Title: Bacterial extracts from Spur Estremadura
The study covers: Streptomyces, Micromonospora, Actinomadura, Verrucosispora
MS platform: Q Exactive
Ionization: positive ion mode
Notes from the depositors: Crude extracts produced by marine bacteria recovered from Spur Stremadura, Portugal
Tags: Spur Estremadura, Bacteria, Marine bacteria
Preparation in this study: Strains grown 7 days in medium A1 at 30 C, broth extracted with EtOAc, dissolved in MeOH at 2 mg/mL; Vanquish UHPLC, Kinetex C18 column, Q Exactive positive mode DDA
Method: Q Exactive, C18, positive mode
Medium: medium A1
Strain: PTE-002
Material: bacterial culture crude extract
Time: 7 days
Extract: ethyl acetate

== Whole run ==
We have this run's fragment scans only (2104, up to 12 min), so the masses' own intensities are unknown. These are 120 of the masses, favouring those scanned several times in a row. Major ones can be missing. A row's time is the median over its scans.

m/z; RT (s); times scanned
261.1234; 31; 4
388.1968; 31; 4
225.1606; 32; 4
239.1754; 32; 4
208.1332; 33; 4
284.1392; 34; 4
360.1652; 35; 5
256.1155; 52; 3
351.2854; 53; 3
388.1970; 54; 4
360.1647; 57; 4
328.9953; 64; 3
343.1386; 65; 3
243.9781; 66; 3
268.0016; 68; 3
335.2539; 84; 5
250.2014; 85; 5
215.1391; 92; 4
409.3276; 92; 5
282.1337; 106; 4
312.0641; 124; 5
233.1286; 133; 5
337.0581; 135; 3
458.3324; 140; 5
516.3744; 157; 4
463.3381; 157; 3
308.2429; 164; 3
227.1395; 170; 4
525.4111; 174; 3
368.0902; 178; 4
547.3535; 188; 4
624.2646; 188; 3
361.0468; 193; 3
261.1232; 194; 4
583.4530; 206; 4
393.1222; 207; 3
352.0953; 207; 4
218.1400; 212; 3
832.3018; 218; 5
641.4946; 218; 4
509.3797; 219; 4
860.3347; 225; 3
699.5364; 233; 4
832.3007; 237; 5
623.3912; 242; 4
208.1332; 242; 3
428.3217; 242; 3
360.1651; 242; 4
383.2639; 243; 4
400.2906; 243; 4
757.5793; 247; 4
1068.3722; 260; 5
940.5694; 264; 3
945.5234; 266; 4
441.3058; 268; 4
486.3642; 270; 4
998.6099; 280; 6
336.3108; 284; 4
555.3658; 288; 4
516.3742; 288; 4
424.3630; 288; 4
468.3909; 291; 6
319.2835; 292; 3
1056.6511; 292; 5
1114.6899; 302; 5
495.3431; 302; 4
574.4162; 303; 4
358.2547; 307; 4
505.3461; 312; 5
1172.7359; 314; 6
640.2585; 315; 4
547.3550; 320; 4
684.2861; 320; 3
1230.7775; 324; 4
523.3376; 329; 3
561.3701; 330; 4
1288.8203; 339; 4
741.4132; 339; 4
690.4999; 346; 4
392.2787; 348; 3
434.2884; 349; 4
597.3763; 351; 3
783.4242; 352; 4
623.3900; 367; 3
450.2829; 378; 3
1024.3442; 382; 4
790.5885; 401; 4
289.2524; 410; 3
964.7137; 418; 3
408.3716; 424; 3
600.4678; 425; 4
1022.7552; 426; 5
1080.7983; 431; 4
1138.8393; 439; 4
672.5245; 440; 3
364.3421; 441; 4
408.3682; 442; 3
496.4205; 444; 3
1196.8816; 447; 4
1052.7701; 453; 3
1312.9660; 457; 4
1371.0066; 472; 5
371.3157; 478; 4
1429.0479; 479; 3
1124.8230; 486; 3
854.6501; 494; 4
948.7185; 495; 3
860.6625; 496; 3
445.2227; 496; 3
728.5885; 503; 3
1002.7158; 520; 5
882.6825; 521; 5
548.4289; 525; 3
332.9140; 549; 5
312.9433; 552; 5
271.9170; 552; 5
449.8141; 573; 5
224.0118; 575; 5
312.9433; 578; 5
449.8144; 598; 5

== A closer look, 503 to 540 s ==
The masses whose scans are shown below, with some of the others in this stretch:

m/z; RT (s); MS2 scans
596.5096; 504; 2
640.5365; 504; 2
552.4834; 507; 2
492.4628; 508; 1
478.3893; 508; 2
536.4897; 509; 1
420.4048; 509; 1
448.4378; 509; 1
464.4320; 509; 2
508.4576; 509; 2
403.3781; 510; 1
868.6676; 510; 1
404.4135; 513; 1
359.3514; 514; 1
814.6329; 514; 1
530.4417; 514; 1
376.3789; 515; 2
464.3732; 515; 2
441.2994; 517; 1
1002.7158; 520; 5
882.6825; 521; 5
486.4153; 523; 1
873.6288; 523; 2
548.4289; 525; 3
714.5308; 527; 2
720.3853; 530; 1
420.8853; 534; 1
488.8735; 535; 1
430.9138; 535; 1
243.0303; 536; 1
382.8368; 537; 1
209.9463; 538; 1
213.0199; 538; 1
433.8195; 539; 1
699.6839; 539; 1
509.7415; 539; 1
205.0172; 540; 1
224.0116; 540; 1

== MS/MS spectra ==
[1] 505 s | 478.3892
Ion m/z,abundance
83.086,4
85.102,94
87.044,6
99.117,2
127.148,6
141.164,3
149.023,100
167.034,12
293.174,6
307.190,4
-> Ion C29H52NO4+, likely [M+NH4]+ of C29H48O4; structure open. Likely class: Benzene and substituted derivatives.
Assigned peaks: 307.190: C18H27O4+ loss of C11H25N; 293.174: C17H25O4+ loss of C12H27N; 167.034: C8H7O4+; 149.023: C8H5O3+; 127.148: C9H19+; 87.044: C4H7O2+; 85.102: C6H13+

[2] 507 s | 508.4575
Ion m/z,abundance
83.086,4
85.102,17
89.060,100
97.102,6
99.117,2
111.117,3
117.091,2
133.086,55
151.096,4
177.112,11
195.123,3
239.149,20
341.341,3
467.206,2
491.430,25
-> [M+NH4]+ of C28H58O6; a weak lead is 2-[2-[2-[2-(2-octadecoxyethoxy)ethoxy]ethoxy]ethoxy]ethanol, CCCCCCCCCCCCCCCCCCOCCOCCOCCOCCOCCO or something close to it.
Assigned peaks: 491.430: C28H59O6+ loss of NH3; 239.149: C10H23O6+; 151.096: C6H15O4+; 97.102: C7H13+; 85.102: C6H13+; 83.086: C6H11+

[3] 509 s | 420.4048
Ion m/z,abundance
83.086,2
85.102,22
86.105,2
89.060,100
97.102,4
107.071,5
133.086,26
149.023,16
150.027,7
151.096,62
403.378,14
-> Ion C24H54NO4+, likely [M+NH4]+ of C24H50O4; structure open. Likely class: Organooxygen compounds.
Possible structures for C24H50O4 [M+NH4]+ (probability): 2-[2-(2-octadecoxyethoxy)ethoxy]ethanol, CCCCCCCCCCCCCCCCCCOCCOCCOCCO 46%; CC(C)CCCCCCCCCCCCCCCOCCOCCOCCO (in silico) 6%; not listed 48%
Assigned peaks: 403.378: C24H51O4+ loss of NH3; 151.096: C6H15O4+; 107.071: C4H11O3+; 85.102: C6H13+

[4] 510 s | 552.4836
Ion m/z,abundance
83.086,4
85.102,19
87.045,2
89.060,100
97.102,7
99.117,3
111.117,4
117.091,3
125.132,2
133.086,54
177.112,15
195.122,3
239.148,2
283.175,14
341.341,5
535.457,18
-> Likely CCCCCCCCCCCCCCCCCCOCCOCCOCCOCCOCCOCCO or a close isomer (C30H62O7, [M+NH4]+).
Assigned peaks: 535.457: C30H63O7+ loss of NH3; 283.175: C12H27O7+; 97.102: C7H13+; 85.102: C6H13+; 83.086: C6H11+

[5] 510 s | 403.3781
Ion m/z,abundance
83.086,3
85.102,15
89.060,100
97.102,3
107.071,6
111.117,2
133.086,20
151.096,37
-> Appears at about the same time as scan 3, and together they fit one molecule, C24H50O4, as [M+NH4]+ there and [M+H]+ here. [M+H]+ of C24H50O4; a weak lead is 2-[2-(2-octadecoxyethoxy)ethoxy]ethanol, CCCCCCCCCCCCCCCCCCOCCOCCOCCO or something close to it. Likely class: Organooxygen compounds.
Assigned peaks: 151.096: C6H15O4+; 107.071: C4H11O3+; 85.102: C6H13+

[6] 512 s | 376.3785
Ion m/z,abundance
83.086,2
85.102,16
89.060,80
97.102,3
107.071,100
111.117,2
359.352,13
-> Ion C22H50NO3+, likely [M+NH4]+ of C22H46O3; structure open.
Possible structures for C22H46O3 [M+NH4]+ (probability): 2-(2-octadecoxyethoxy)ethanol, CCCCCCCCCCCCCCCCCCOCCOCCO 42%; 2-[2-(16-methylheptadecoxy)ethoxy]ethanol, CC(C)CCCCCCCCCCCCCCCOCCOCCO 16%; not listed 42%
Assigned peaks: 359.352: C22H47O3+ loss of NH3; 107.071: C4H11O3+; 85.102: C6H13+

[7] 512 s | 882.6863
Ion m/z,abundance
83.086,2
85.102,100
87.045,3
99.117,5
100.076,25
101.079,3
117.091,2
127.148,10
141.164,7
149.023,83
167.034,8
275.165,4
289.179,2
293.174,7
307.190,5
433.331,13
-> Ion formula probably C54H92NO8+. This ion alone may not settle the call.
Assigned peaks: 433.331: C27H45O4+; 307.190: C18H27O4+; 293.174: C17H25O4+; 167.034: C8H7O4+; 149.023: C8H5O3+; 141.164: C10H21+; 127.148: C9H19+; 100.076: C5H10NO+; 99.117: C7H15+; 85.102: C6H13+

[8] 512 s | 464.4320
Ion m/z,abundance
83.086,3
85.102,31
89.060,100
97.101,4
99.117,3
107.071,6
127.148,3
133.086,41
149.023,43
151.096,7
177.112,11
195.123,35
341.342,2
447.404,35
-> [M+NH4]+ of C26H54O5; a weak lead is 2-[2-[2-(2-octadecoxyethoxy)ethoxy]ethoxy]ethanol, CCCCCCCCCCCCCCCCCCOCCOCCOCCOCCO or something close to it. Likely class: Organooxygen compounds.
Assigned peaks: 447.404: C26H55O5+ loss of NH3; 195.123: C8H19O5+; 151.096: C6H15O4+; 107.071: C4H11O3+; 97.101: C7H13+; 85.102: C6H13+

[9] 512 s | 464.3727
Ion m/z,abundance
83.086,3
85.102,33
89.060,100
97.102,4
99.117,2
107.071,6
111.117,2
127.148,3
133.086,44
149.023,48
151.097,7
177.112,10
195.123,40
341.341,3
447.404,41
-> Ion formula probably C28H50NO4+. A better scan would help confirm this.
Possible structures for C28H46O4 [M+NH4]+ (probability): Didecyl phthalate, CCCCCCCCCCOC(=O)c1ccccc1C(=O)OCCCCCCCCCC 9%; 2-(15-methyl-6-propylhexadecan-7-yl)oxycarbonylbenzoic acid, CCCCCC(CCC)C(CCCCCCCC(C)C)OC(=O)c1ccccc1C(=O)O 3%; 2-(6-propylheptadecan-7-yloxycarbonyl)benzoic acid, CCCCCCCCCCC(OC(=O)c1ccccc1C(=O)O)C(CCC)CCCCC 3%; not listed 85%
Assigned peaks: 151.097: C6H15O4+; 149.023: C8H5O3+; 107.071: C4H11O3+; 97.102: C7H13+; 85.102: C6H13+

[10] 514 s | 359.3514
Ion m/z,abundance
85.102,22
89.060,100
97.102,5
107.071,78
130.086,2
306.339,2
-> Elutes with scan 6, and the two masses fit one molecule, C22H46O3, as [M+NH4]+ there and [M+H]+ here. So this ion is probably C22H47O3+.
Possible structures for C22H46O3 [M+H]+ (probability): 2-(2-octadecoxyethoxy)ethanol, CCCCCCCCCCCCCCCCCCOCCOCCO 42%; 2-[2-(16-methylheptadecoxy)ethoxy]ethanol, CC(C)CCCCCCCCCCCCCCCOCCOCCO 6%; not listed 52%
Assigned peaks: 107.071: C4H11O3+; 97.102: C7H13+; 85.102: C6H13+

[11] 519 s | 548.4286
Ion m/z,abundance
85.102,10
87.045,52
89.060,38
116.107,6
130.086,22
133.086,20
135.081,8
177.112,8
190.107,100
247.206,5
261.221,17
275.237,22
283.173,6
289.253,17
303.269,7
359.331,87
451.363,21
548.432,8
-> Low-mass fragments fit 135.081 C9H11O+, 133.086 C6H13O3+, 130.086 C6H12NO2+, 116.107 C6H14NO+, 89.060 C4H9O2+, 87.045 C4H7O2+, 85.102 C6H13+. Possible markers: 133.086 (polyethylene glycol unit), 89.060 (polyethylene glycol unit).

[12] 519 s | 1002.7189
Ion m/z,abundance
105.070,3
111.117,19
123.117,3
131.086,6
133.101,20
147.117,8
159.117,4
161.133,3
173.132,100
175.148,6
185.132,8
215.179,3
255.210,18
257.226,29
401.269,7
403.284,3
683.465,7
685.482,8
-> Low-mass fragments fit 173.132 C13H17+, 147.117 C11H15+, 133.101 C10H13+, 131.086 C10H11+, 111.117 C8H15+.

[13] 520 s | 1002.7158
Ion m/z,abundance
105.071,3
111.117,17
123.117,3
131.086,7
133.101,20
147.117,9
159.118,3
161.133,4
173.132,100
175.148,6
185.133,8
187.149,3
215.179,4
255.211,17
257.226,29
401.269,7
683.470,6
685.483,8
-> Low-mass fragments fit 173.132 C13H17+, 147.117 C11H15+, 133.101 C10H13+, 131.086 C10H11+, 111.117 C8H15+.

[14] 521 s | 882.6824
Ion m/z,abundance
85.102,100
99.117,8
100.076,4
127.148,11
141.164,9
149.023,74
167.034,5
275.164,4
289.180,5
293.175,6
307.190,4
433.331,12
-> Ion formula probably C54H92NO8+. This ion alone may not settle the call.
Assigned peaks: 433.331: C27H45O4+; 293.175: C17H25O4+; 289.180: C18H25O3+; 275.164: C17H23O3+; 167.034: C8H7O4+; 149.023: C8H5O3+; 141.164: C10H21+; 127.148: C9H19+; 99.117: C7H15+; 85.102: C6H13+

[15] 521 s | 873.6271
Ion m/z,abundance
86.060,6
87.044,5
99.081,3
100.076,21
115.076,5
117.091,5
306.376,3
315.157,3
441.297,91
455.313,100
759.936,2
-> Low-mass fragments fit 115.076 C6H11O2+, 100.076 C5H10NO+, 87.044 C4H7O2+, 86.060 C4H8NO+.

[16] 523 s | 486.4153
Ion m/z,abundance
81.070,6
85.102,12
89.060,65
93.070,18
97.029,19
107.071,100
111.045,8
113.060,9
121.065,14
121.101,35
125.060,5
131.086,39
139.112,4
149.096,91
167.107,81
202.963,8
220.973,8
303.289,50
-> Composition C28H56NO5+; not identified further.
Assigned peaks: 303.289: C18H39O3+ loss of C10H17NO2; 167.107: C10H15O2+; 149.096: C10H13O+; 139.112: C9H15O+; 131.086: C10H11+; 125.060: C7H9O2+; 121.101: C9H13+; 121.065: C8H9O+; 113.060: C6H9O2+; 111.045: C6H7O2+; 107.071: C4H11O3+; 97.029: C5H5O2+; 93.070: C7H9+; 85.102: C6H13+; 81.070: C6H9+

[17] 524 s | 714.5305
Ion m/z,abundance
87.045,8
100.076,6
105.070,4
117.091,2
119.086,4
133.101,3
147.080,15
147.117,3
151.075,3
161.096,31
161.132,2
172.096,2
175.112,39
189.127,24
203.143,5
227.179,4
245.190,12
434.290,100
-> Candidate ion formulas, none certain: C43H72NO7+, score 0.78. The first would be C43H71NO7 as [M+H]+. If C43H72NO7+: assigned product ions: 434.290 C25H40NO5+, 245.190 C17H25O+, 203.143 C14H19O+, 189.127 C13H17O+, 175.112 C12H15O+, 161.096 C11H13O+, 147.080 C10H11O+, 100.076 C5H10NO+, 87.045 C4H7O2+.

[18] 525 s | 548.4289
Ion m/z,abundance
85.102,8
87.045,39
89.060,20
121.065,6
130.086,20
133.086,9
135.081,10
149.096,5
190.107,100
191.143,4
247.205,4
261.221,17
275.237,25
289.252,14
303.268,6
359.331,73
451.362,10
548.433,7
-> Candidate ion formulas, none certain: C33H58NO5+, score 0.53. If C33H58NO5+: assigned product ions: 359.331 C25H43O+, 303.268 C21H35O+, 289.252 C20H33O+, 275.237 C19H31O+, 261.221 C18H29O+, 190.107 C8H16NO4+, 149.096 C10H13O+, 135.081 C9H11O+, 121.065 C8H9O+, 87.045 C4H7O2+, 85.102 C6H13+.

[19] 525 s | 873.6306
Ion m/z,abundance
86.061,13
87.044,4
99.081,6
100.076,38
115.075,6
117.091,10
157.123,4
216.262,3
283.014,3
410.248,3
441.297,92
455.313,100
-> Low-mass fragments fit 117.091 C6H13O2+, 115.075 C6H11O2+, 100.076 C5H10NO+, 99.081 C6H11O+, 86.061 C4H8NO+.

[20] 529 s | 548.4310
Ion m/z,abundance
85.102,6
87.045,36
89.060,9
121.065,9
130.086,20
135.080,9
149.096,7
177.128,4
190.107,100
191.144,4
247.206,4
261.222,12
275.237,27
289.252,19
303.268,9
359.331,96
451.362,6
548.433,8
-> Level 4: C33H58NO5+.
Assigned peaks: 548.433: C33H58NO5+ (precursor); 359.331: C25H43O+ loss of C8H15NO4; 303.268: C21H35O+; 289.252: C20H33O+; 275.237: C19H31O+; 261.222: C18H29O+; 247.206: C17H27O+; 191.144: C13H19O+; 190.107: C8H16NO4+; 149.096: C10H13O+; 135.080: C9H11O+; 121.065: C8H9O+; 87.045: C4H7O2+; 85.102: C6H13+

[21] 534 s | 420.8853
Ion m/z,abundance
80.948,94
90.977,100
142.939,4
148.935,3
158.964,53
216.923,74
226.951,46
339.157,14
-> Reads as inorganic or metal-containing ion.

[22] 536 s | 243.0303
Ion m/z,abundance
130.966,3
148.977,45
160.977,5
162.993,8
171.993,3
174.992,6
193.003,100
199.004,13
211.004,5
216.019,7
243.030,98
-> Reads as metal adduct ion.

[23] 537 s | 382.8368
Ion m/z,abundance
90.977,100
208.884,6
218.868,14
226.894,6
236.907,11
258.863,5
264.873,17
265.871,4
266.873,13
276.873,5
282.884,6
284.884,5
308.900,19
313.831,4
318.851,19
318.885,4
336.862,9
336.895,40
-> Reads as inorganic or metal-containing ion.

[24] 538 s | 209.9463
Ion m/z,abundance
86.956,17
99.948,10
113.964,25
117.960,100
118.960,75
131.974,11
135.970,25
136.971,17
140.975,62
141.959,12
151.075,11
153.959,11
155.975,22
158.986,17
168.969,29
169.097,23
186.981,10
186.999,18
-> Reads as inorganic or metal-containing ion.

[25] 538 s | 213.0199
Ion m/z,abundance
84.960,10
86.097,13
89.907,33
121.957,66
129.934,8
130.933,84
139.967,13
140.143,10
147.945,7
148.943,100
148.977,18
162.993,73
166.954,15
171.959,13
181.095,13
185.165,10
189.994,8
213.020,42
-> Neutral losses: C3H9NO2 to 121.957.

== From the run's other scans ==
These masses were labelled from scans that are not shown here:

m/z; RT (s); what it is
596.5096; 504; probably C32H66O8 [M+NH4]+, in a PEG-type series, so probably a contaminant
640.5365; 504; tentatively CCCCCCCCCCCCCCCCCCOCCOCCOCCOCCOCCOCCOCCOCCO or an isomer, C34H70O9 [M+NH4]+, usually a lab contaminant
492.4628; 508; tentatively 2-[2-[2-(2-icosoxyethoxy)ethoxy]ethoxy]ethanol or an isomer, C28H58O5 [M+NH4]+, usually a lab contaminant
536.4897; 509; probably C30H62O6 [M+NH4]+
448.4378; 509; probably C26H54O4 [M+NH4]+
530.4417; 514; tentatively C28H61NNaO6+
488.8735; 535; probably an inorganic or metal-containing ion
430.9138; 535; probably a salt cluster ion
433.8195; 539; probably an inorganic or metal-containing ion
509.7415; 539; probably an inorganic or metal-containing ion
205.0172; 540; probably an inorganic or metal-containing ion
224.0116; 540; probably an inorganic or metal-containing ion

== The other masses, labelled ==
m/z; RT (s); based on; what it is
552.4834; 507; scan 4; likely CCCCCCCCCCCCCCCCCCOCCOCCOCCOCCOCCOCCO or an isomer, C30H62O7 [M+NH4]+, usually a lab contaminant
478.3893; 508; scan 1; probably C29H48O4 [M+NH4]+
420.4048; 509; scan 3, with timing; probably [M+NH4]+ of the molecule that gives 403.3781 (tentatively 2-[2-(2-octadecoxyethoxy)ethoxy]ethanol or an isomer), usually a lab contaminant
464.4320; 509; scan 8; tentatively 2-[2-[2-(2-octadecoxyethoxy)ethoxy]ethoxy]ethanol or an isomer, C26H54O5 [M+NH4]+, usually a lab contaminant
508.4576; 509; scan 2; tentatively 2-[2-[2-[2-(2-octadecoxyethoxy)ethoxy]ethoxy]ethoxy]ethanol or an isomer, C28H58O6 [M+NH4]+, usually a lab contaminant
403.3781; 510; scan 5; tentatively 2-[2-(2-octadecoxyethoxy)ethoxy]ethanol or an isomer, C24H50O4 [M+H]+, usually a lab contaminant
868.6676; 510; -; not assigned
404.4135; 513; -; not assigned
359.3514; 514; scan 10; probably C22H46O3 [M+H]+
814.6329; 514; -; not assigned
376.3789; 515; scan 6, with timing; probably [M+NH4]+ of the molecule that gives 359.3514 (C22H46O3)
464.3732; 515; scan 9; tentatively C28H50NO4+
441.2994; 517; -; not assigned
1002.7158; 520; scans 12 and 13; not assigned
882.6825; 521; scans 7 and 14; tentatively C54H92NO8+
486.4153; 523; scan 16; C28H56NO5+
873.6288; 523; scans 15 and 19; not assigned
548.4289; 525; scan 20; C33H58NO5+
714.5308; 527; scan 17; not assigned
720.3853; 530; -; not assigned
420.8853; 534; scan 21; probably an inorganic or metal-containing ion
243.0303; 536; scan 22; probably a metal adduct ion
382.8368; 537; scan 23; probably an inorganic or metal-containing ion
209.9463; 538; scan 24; probably an inorganic or metal-containing ion
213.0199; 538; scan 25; not assigned
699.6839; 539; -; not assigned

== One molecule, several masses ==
- At 510 s, 2 masses probably come from one molecule, tentatively 2-[2-(2-octadecoxyethoxy)ethoxy]ethanol or an isomer (C24H50O4), usually a lab contaminant: 403.3781 [M+H]+ and 420.4048 [M+NH4]+.
- At 514 s, 2 masses probably come from one molecule, C22H46O3: 359.3514 [M+H]+ and 376.3789 [M+NH4]+.